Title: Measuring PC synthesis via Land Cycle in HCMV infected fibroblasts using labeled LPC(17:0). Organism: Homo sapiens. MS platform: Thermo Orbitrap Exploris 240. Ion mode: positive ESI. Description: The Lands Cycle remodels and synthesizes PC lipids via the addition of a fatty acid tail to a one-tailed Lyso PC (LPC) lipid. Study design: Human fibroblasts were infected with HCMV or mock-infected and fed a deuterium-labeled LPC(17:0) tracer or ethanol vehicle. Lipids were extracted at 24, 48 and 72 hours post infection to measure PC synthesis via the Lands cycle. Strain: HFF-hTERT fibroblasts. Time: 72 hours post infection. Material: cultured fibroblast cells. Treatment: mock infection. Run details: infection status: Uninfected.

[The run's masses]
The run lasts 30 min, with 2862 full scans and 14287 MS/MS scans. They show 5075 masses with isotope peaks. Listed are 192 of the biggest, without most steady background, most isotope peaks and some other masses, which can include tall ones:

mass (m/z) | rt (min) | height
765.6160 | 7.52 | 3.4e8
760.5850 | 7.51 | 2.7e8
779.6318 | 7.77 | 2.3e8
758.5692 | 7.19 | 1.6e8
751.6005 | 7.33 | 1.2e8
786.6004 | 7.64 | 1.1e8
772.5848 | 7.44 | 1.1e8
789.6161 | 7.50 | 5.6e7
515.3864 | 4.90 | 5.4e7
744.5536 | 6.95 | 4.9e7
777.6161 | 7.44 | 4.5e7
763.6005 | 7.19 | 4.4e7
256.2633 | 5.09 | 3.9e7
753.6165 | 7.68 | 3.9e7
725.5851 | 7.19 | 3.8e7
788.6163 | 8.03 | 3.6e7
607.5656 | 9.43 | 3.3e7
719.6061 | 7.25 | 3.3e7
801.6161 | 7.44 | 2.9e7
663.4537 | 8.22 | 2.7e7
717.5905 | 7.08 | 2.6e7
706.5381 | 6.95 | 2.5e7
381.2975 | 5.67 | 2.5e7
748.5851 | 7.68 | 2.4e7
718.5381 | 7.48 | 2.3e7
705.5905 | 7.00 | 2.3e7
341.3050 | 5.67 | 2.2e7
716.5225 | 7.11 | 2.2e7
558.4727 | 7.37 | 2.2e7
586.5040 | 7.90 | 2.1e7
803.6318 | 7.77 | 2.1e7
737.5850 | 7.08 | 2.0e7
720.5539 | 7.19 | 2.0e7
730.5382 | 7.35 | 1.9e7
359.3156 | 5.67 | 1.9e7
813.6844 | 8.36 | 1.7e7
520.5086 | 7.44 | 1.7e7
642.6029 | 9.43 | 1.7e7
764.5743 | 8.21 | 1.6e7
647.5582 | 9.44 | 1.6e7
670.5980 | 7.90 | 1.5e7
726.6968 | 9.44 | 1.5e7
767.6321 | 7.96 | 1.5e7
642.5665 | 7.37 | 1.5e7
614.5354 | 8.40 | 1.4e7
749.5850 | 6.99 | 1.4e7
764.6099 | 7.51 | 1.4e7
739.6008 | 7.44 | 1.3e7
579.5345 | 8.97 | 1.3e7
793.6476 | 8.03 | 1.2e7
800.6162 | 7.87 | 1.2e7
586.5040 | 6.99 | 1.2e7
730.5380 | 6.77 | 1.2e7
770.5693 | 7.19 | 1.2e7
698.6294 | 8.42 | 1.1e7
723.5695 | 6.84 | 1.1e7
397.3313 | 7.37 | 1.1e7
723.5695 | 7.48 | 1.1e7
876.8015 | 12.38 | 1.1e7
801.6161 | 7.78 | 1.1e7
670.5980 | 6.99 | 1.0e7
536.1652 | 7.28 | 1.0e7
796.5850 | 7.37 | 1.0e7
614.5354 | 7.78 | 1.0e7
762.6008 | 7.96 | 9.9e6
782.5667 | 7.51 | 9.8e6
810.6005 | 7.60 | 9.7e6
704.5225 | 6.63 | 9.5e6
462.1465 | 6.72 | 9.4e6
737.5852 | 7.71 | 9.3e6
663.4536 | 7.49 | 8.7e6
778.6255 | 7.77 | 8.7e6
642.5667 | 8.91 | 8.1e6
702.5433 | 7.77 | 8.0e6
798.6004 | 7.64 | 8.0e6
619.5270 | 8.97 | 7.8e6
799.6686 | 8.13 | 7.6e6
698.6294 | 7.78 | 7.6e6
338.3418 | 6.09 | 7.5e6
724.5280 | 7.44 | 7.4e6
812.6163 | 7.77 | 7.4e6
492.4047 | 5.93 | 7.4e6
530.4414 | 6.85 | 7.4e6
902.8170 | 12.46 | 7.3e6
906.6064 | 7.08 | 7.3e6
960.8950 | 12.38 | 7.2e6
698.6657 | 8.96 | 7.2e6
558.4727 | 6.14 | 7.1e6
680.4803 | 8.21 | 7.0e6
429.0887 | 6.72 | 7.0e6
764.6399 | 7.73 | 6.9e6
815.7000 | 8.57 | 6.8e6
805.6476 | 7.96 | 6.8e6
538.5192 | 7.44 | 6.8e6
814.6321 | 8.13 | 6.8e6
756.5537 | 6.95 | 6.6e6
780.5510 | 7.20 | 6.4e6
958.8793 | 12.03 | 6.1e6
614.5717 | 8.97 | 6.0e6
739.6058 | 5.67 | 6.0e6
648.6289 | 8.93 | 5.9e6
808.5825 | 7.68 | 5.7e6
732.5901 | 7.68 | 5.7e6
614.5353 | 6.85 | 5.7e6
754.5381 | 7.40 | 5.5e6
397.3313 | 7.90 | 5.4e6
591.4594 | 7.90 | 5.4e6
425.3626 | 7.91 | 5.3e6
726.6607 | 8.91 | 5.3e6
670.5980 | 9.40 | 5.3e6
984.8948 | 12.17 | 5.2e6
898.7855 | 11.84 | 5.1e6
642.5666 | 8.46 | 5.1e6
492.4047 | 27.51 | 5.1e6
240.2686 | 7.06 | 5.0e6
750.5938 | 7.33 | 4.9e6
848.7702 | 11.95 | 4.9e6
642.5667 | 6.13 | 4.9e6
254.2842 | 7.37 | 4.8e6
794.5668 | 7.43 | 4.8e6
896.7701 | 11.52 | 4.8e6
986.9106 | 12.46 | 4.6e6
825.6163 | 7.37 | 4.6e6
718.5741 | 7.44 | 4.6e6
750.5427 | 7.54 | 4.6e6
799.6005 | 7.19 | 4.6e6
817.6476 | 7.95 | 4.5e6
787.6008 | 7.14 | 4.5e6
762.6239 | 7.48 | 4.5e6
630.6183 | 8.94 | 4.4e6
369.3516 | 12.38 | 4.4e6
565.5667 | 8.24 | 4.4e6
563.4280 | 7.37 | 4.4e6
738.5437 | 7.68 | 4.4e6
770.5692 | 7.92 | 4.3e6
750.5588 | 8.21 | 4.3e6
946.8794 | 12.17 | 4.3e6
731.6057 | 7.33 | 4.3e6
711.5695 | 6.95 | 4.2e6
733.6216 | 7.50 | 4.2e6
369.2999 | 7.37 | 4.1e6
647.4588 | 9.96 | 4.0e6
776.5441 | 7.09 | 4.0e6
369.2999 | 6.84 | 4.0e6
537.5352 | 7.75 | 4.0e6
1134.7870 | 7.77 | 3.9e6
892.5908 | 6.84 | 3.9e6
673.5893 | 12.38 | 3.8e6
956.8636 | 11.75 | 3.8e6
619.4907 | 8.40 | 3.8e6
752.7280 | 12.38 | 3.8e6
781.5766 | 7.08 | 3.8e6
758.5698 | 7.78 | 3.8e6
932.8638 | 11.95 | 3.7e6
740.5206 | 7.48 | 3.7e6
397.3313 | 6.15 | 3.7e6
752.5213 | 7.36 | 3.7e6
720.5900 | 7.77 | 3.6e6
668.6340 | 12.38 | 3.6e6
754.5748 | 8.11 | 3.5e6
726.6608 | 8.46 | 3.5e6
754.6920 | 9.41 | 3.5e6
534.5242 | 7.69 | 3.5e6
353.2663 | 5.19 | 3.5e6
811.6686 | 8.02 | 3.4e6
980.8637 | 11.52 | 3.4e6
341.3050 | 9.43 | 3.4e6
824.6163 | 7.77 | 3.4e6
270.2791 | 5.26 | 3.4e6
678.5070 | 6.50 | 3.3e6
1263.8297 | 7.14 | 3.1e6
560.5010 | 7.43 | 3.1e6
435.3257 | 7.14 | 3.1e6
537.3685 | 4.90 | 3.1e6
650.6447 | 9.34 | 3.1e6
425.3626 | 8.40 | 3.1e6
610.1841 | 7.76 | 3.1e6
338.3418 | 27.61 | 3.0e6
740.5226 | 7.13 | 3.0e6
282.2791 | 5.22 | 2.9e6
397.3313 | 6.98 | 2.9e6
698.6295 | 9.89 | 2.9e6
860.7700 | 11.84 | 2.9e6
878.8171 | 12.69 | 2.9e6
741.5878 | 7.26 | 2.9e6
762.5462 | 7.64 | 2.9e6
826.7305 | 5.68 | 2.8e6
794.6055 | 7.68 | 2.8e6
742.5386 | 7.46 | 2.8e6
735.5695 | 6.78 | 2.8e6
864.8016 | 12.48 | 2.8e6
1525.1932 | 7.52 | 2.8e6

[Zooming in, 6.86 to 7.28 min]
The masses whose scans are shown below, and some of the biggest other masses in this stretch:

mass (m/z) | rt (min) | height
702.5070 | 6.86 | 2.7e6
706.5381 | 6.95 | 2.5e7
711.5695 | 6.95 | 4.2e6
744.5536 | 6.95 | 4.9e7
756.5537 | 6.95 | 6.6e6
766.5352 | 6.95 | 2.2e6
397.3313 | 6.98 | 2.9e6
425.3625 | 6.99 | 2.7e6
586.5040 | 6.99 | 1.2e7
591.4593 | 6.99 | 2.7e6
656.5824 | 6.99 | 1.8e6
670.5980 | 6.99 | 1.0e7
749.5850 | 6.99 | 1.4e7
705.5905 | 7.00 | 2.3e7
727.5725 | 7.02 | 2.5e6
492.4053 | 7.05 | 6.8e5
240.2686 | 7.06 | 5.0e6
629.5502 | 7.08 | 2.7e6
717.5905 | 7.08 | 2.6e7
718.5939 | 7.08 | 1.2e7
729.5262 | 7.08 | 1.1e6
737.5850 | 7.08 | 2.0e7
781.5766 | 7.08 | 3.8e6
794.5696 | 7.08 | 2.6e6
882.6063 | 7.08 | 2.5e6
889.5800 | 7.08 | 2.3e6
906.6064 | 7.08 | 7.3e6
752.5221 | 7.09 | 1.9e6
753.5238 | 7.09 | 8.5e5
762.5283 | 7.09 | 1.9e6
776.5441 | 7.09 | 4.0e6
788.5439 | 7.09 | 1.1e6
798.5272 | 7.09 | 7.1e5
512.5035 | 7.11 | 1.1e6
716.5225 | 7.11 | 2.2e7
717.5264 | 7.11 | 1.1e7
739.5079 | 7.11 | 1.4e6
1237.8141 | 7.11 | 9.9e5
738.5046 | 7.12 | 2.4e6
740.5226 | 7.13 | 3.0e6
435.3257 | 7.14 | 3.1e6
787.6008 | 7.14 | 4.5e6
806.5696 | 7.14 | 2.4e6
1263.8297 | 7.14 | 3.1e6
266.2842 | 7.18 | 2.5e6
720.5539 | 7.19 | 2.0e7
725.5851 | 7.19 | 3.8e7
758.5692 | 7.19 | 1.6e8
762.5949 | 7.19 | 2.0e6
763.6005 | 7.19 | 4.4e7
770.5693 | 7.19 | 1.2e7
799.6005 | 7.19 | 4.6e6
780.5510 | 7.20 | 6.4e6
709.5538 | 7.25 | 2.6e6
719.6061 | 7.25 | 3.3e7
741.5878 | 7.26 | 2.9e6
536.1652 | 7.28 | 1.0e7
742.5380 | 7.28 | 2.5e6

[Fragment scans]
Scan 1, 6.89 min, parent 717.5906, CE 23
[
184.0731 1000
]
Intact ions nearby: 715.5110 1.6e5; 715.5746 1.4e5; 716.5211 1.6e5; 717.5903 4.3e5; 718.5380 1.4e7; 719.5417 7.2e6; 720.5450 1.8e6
C40H82N2O6P+; most likely C40H81N2O6P as [M+H]+. No structure assigned. A better scan would help confirm this.

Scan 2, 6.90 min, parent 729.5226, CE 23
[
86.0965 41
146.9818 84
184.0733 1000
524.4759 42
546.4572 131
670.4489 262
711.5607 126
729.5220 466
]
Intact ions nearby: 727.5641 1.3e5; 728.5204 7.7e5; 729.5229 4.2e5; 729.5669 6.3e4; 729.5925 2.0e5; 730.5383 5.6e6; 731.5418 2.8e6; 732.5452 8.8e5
Losses from the precursor: C3H9N to 670.4489. Tentative composition C38H76NNaO8P+. Likely class: Glycerophospholipids. What was isolated is the M+1 isotope of that ion.

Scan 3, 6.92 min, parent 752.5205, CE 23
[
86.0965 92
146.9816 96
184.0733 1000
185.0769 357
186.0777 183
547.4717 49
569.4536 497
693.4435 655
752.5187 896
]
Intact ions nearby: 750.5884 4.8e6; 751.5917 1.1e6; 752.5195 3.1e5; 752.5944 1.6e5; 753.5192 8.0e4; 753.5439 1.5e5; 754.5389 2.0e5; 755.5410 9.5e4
Composition C40H76NNaO8P+; not identified further. Likely class: Glycerophospholipids.

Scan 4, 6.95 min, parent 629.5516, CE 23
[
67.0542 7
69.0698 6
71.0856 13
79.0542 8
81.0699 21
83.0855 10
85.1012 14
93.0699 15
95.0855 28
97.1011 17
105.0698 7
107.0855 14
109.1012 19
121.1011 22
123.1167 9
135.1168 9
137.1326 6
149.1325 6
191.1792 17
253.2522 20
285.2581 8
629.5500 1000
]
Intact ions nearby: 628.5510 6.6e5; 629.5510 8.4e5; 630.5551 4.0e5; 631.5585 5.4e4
Tentative composition C41H73O4+.

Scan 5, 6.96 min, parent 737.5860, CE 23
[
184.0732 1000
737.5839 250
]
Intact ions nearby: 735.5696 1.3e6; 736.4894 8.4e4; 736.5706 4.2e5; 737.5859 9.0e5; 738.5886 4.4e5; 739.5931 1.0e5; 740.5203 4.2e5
A weak lead: PC O-32:0;O, C40H82NO8P, [M+H]+. What was isolated is the M+1 isotope of that ion.

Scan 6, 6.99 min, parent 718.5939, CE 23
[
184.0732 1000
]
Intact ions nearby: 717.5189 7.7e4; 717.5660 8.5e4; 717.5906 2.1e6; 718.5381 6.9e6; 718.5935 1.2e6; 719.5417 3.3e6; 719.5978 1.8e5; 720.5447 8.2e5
[M+H]+ of SM 35:1;O2, C40H81N2O6P. What was isolated is the M+1 isotope of that ion. The spectrum may be mixed.

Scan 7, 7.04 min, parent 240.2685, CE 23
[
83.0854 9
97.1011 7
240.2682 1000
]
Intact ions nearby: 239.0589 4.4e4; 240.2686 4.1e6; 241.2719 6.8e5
Composition C16H34N+; not identified further.

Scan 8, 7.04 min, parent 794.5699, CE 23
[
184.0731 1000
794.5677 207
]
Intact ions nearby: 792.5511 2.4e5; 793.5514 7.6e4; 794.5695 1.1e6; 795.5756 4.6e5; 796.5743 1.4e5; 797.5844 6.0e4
C45H81NO8P+; most likely C45H80NO8P as [M+H]+. No structure assigned. Likely class: Glycerophospholipids.

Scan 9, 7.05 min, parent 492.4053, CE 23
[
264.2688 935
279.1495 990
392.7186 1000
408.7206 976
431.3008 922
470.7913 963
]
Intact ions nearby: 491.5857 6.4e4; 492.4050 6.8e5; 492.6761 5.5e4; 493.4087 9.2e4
Tentative composition C30H54NO4+. A better scan would help confirm this. Some main peaks are unassigned, so the spectrum may be mixed.

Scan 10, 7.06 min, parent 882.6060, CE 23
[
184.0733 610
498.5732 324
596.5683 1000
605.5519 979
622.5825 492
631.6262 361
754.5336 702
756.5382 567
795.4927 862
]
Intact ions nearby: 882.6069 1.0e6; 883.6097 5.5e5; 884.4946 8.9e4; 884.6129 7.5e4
Composition C45H89NO13P+; not identified further. Likely class: Glycerophospholipids. Another ion of the same compound would help confirm this.

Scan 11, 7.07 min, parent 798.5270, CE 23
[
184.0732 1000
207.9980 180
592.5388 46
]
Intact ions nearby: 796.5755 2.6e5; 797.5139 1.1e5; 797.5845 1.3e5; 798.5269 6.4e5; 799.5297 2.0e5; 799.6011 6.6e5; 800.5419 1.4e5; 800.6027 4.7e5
Tentative composition C41H78NNaO10P+. Another ion of the same compound would help confirm this.

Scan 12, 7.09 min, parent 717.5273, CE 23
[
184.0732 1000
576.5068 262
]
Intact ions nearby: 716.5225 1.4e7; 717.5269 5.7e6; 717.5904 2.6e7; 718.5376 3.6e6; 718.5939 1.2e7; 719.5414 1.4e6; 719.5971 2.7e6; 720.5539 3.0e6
Tentative composition C39H75NO8P+. Likely class: Glycerophospholipids. What was isolated is the M+1 isotope of that ion. The spectrum may be mixed.

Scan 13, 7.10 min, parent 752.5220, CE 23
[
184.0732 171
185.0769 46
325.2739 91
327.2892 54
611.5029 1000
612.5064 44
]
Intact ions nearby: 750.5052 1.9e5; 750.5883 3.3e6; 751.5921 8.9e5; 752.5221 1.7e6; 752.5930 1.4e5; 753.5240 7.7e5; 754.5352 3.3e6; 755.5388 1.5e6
Composition C42H75NO8P+; not identified further. Likely class: Glycerophospholipids.

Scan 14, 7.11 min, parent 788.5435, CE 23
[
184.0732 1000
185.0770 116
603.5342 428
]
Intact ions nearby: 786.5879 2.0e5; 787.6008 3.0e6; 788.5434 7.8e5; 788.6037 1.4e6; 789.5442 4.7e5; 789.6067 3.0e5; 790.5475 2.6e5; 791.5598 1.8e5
C42H79NO10P+; most likely C42H78NO10P as [M+H]+. No structure assigned. Likely class: Glycerophospholipids.

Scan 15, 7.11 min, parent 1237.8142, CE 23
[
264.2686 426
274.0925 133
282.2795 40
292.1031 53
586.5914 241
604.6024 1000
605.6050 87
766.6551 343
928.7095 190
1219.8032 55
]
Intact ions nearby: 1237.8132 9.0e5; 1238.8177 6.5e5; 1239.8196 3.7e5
C63H117N2O21+; most likely C63H116N2O21 as [M+H]+. No structure assigned. Some main peaks are unassigned, so the spectrum may be mixed.

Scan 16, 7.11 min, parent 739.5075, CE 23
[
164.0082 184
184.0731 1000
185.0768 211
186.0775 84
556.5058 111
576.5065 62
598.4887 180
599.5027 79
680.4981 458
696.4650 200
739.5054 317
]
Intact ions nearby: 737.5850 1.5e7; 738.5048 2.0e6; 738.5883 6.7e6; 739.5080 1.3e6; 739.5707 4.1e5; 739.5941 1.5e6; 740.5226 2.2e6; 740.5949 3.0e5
Tentative composition C39H74NNaO8P+. Likely class: Glycerophospholipids. What was isolated is the M+1 isotope of that ion. The spectrum may be mixed.

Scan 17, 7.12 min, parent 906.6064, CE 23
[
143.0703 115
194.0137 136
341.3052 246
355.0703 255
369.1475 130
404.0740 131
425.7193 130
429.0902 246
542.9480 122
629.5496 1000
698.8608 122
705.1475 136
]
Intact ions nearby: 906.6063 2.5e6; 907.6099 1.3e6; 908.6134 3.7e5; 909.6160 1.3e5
Tentative composition C47H89NO13P+.

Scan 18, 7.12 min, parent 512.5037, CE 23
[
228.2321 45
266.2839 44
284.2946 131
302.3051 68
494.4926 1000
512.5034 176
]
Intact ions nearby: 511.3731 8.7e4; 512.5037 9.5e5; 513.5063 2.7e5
[M+H]+ of Cer 32:0;O2, C32H65NO3; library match, given at the level the spectrum supports. Only the total of carbons and double bonds is known.

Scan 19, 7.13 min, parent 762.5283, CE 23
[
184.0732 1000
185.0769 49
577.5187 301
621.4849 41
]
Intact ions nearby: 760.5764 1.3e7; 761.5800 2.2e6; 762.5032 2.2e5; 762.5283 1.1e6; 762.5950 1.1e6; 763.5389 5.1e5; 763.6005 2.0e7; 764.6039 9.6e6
C40H77NO10P+; most likely C40H76NO10P as [M+H]+. No structure assigned. Likely class: Glycerophospholipids.

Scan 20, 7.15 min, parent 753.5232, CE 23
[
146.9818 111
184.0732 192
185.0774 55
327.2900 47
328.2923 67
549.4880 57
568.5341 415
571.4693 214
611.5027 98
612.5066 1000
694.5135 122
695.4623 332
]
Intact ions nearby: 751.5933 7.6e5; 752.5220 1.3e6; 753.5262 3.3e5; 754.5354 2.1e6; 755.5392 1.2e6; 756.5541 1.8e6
Tentative composition C42H75NO8P+. What was isolated is the M+1 isotope of that ion.

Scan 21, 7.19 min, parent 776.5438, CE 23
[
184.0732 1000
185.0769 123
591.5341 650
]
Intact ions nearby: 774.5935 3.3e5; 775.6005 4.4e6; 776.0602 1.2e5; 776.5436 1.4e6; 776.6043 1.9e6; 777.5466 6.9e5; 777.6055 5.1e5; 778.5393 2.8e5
C41H79NO10P+; most likely C41H78NO10P as [M+H]+. No structure assigned. Likely class: Glycerophospholipids.

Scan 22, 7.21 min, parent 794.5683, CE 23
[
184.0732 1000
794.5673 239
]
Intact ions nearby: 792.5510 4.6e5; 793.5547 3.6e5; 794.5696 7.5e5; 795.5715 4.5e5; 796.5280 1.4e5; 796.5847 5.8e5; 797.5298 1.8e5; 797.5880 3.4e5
Composition C45H81NO8P+; not identified further. Likely class: Glycerophospholipids.

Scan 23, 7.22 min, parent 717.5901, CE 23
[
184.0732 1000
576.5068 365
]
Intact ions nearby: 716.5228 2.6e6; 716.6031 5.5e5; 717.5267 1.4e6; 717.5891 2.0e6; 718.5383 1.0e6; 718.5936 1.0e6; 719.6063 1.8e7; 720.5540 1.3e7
Level 3: SM 35:1;O2 | C40H81N2O6P | [M+H]+. Only the total of carbons and double bonds is known.

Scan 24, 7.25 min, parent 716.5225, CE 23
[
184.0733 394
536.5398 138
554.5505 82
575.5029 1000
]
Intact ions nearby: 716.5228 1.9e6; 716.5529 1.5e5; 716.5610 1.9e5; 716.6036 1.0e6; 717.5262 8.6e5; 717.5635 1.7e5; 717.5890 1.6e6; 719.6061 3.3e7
Composition C39H75NO8P+; not identified further. Likely class: Glycerophospholipids.

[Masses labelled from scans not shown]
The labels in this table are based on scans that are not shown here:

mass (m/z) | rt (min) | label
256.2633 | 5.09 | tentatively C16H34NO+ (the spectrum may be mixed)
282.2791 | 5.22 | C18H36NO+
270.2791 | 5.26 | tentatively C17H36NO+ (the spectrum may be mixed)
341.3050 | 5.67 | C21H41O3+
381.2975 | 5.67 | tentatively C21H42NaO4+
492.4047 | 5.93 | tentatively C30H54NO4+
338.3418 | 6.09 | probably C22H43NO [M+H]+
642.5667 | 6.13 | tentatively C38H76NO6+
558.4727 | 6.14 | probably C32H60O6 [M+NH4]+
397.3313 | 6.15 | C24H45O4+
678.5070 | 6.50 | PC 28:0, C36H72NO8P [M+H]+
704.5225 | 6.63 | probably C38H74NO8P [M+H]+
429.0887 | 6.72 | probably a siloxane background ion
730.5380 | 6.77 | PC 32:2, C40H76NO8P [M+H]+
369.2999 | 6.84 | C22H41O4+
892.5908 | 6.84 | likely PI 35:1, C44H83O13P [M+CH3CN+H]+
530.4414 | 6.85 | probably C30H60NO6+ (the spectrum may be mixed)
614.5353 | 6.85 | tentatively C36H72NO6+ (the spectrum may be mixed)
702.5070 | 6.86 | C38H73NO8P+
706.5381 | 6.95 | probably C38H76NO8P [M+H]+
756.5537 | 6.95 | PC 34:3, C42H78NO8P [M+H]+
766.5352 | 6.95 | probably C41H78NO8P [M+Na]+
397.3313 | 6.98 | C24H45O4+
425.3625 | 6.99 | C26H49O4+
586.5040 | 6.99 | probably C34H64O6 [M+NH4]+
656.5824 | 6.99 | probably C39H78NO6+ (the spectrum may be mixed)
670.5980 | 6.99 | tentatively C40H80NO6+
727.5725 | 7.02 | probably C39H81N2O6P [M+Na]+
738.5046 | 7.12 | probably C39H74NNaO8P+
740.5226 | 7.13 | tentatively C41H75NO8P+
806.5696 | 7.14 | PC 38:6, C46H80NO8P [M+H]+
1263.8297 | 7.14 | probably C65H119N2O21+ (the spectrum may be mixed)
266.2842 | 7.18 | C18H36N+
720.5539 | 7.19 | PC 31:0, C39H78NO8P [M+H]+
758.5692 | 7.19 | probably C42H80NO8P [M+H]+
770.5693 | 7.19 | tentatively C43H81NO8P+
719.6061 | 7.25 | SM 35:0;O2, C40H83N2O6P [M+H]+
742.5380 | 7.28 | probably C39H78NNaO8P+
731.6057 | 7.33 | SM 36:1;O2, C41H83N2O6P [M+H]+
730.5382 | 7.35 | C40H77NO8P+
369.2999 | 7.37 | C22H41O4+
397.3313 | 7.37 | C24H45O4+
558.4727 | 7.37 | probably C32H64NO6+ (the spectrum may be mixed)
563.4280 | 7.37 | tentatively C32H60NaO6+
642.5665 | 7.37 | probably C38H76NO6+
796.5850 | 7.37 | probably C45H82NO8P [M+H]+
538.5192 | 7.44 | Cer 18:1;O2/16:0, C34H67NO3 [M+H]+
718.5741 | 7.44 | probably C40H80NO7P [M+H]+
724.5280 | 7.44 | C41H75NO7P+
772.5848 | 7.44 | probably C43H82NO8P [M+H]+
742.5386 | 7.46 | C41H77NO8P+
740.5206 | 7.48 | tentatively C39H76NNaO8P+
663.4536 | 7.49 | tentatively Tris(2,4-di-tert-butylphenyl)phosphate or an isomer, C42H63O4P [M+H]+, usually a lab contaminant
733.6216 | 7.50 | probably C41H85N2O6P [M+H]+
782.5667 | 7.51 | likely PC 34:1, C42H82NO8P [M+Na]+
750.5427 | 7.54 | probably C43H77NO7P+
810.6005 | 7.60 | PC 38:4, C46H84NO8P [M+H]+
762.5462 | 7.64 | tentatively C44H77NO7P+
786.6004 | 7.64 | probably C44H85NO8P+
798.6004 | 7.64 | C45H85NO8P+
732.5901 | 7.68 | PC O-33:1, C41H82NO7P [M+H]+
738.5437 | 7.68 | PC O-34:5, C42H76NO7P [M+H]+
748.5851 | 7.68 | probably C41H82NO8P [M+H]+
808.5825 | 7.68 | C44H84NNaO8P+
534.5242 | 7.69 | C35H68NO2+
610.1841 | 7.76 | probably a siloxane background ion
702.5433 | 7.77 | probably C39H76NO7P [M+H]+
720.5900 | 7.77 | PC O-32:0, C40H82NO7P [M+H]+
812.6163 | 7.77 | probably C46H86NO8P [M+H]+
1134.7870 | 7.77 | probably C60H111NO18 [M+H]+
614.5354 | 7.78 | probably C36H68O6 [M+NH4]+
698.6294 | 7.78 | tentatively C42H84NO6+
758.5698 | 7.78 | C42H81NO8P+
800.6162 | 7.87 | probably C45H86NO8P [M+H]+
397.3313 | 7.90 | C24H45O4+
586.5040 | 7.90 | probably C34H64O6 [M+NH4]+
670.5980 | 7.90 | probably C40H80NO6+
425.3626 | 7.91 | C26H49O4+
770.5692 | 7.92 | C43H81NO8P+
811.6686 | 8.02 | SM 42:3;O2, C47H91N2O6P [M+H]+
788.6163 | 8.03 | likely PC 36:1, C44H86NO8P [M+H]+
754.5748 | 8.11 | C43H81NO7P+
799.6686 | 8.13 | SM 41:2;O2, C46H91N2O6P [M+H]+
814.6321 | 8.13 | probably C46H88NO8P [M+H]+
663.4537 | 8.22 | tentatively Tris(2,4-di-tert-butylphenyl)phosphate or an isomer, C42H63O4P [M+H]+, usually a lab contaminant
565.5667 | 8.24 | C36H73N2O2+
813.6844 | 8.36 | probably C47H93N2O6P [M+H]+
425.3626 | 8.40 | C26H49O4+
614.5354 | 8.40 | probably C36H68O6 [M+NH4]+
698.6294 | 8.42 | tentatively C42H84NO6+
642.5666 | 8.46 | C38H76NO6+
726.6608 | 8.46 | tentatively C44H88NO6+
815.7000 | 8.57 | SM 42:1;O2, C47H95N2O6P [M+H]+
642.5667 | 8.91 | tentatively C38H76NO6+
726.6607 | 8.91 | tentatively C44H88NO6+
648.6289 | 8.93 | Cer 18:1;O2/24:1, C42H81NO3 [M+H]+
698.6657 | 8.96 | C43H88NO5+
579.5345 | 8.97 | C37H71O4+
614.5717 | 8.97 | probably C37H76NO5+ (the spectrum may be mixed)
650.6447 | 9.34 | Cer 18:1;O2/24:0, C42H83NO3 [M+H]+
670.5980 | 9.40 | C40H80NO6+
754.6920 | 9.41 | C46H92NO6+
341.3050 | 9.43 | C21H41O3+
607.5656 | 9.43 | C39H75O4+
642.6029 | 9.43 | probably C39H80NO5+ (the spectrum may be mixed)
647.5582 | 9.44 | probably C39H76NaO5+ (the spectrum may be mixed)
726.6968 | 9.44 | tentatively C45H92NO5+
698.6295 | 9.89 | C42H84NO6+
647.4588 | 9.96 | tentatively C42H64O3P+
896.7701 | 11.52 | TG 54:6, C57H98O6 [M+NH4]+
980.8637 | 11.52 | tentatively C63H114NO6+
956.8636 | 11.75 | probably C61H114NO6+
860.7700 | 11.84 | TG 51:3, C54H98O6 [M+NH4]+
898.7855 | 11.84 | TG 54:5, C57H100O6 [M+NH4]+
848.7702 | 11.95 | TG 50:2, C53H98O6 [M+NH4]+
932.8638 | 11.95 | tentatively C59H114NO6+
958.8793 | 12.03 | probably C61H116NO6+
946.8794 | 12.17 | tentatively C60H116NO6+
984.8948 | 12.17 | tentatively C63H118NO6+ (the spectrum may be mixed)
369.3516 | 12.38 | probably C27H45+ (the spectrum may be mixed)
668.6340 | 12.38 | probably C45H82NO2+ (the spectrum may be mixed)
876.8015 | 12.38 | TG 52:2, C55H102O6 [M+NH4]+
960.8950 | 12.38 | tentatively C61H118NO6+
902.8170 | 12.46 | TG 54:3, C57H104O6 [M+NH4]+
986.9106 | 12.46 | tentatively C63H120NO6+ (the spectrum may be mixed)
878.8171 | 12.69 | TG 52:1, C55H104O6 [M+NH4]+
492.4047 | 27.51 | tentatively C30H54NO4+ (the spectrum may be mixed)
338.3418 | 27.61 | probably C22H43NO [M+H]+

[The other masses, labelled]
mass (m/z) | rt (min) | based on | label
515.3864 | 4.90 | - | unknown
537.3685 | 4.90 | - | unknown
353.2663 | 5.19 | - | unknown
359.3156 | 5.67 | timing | probably [M+H]+ of the molecule that gives 381.2975 (tentatively C21H42O4)
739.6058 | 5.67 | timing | probably [2M+Na]+ of the molecule that gives 381.2975 (tentatively C21H42O4)
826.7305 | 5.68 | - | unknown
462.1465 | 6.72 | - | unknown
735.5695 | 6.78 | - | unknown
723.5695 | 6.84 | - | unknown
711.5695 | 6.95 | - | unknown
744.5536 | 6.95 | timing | probably [M+H]+ of the molecule that gives 766.5352 (C41H78NO8P)
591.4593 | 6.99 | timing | probably [M+Na]+ of the molecule that gives 586.5040 (C34H64O6)
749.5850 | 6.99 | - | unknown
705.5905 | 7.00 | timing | probably [M+H]+ of the molecule that gives 727.5725 (C39H81N2O6P)
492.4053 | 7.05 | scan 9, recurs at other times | tentatively C30H54NO4+ (the spectrum may be mixed) (perhaps background, or a peak's tail)
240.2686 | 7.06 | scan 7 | C16H34N+
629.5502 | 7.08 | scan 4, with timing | C41H73O4+, probably an in-source fragment of the molecule that gives 906.6064 (tentatively C47H89NO13P+)
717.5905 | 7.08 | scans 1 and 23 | SM 35:1;O2, C40H81N2O6P [M+H]+
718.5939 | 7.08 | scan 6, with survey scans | probably an isotope peak of 717.5905
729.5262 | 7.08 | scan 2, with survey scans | probably an isotope peak of 728.5222
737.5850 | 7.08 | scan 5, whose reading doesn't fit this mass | unknown
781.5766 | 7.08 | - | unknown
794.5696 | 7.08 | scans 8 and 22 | probably C45H80NO8P [M+H]+
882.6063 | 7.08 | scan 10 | probably C45H89NO13P+
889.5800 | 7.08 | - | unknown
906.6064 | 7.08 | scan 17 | tentatively C47H89NO13P+
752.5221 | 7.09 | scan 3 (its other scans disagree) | C40H76NNaO8P+
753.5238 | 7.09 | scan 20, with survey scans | probably an isotope peak of 752.5221
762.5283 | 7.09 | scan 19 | probably C40H76NO10P [M+H]+
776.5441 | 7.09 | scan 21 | probably C41H78NO10P [M+H]+
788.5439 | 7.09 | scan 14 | probably C42H78NO10P [M+H]+
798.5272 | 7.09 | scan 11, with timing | probably [M+Na]+ of the molecule that gives 776.5441 (C41H78NO10P)
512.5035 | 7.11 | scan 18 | putatively Cer 32:0;O2, C32H65NO3 [M+H]+
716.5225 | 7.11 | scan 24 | C39H75NO8P+
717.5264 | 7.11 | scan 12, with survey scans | probably an isotope peak of 716.5225
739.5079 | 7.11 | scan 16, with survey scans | probably an isotope peak of 738.5046
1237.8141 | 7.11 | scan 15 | probably C63H116N2O21 [M+H]+ (the spectrum may be mixed)
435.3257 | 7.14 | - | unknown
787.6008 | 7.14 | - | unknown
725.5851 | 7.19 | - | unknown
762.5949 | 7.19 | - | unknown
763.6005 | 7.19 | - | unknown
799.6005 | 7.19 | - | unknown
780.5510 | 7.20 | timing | probably [M+Na]+ of the molecule that gives 758.5692 (C42H80NO8P)
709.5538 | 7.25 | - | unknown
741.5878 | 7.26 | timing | probably [M+Na]+ of the molecule that gives 719.6061 (SM 35:0;O2)
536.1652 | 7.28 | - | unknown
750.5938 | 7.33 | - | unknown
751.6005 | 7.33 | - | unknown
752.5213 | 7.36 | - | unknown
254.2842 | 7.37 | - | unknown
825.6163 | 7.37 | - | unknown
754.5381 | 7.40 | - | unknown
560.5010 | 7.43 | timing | probably [M+Na]+ of the molecule that gives 538.5192 (Cer 18:1;O2/16:0)
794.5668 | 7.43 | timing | probably [M+Na]+ of the molecule that gives 772.5848 (C43H82NO8P)
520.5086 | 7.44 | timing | probably [M+H-H2O]+ of the molecule that gives 538.5192 (Cer 18:1;O2/16:0)
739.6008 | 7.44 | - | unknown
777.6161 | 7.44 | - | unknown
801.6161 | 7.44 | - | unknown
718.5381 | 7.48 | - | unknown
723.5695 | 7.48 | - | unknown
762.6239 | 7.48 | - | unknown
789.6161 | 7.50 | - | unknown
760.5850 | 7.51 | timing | probably [M+H]+ of the molecule that gives 782.5667 (likely PC 34:1)
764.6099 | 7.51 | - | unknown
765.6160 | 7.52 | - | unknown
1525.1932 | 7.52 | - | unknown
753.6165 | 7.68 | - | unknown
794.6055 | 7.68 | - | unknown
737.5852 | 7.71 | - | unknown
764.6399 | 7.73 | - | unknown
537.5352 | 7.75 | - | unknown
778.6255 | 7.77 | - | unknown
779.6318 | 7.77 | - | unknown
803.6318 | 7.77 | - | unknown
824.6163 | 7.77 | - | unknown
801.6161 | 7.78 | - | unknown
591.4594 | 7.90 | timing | probably [M+Na]+ of the molecule that gives 586.5040 (C34H64O6)
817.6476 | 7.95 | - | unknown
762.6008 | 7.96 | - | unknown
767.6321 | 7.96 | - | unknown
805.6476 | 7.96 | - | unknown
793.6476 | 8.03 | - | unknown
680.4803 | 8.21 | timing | probably [M+NH4]+ of the molecule that gives 663.4537 (tentatively Tris(2,4-di-tert-butylphenyl)phosphate or an isomer), usually a lab contaminant
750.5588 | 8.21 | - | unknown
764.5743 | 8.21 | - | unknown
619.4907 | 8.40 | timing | probably [M+Na]+ of the molecule that gives 614.5354 (C36H68O6)
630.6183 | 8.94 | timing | probably [M+H-H2O]+ of the molecule that gives 648.6289 (Cer 18:1;O2/24:1)
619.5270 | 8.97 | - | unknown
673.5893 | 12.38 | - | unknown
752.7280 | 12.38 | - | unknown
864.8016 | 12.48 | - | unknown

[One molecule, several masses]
- At 5.67 min, 3 masses probably come from one molecule, C21H42O4: 381.2975 [M+Na]+, 359.3156 [M+H]+ and 739.6058 [2M+Na]+.
- At 6.95 min, 2 masses probably come from one molecule, C41H78NO8P: 766.5352 [M+Na]+ and 744.5536 [M+H]+.
- At 6.99 min, 2 masses probably come from one molecule, C34H64O6: 586.5040 [M+NH4]+ and 591.4593 [M+Na]+.
- At 7.02 min, 2 masses probably come from one molecule, C39H81N2O6P: 727.5725 [M+Na]+ and 705.5905 [M+H]+.
- At 7.09 min, 2 masses probably come from one molecule, C41H78NO10P: 776.5441 [M+H]+ and 798.5272 [M+Na]+.
- At 7.19 min, 2 masses probably come from one molecule, C42H80NO8P: 758.5692 [M+H]+ and 780.5510 [M+Na]+.
- At 7.25 min, 2 masses probably come from one molecule, SM 35:0;O2 (C40H83N2O6P): 719.6061 [M+H]+ and 741.5878 [M+Na]+.
- At 7.44 min, 3 masses probably come from one molecule, Cer 18:1;O2/16:0 (C34H67NO3): 538.5192 [M+H]+, 560.5010 [M+Na]+ and 520.5086 [M+H-H2O]+.
- At 7.44 min, 2 masses probably come from one molecule, C43H82NO8P: 772.5848 [M+H]+ and 794.5668 [M+Na]+.
- At 7.51 min, 2 masses probably come from one molecule, likely PC 34:1 (C42H82NO8P): 782.5667 [M+Na]+ and 760.5850 [M+H]+.
- At 7.90 min, 2 masses probably come from one molecule, C34H64O6: 586.5040 [M+NH4]+ and 591.4594 [M+Na]+.
- At 8.22 min, 2 masses probably come from one molecule, tentatively Tris(2,4-di-tert-butylphenyl)phosphate or an isomer (C42H63O4P), usually a lab contaminant: 663.4537 [M+H]+ and 680.4803 [M+NH4]+.
- At 8.40 min, 2 masses probably come from one molecule, C36H68O6: 614.5354 [M+NH4]+ and 619.4907 [M+Na]+.
- At 8.93 min, 2 masses probably come from one molecule, Cer 18:1;O2/24:1 (C42H81NO3): 648.6289 [M+H]+ and 630.6183 [M+H-H2O]+.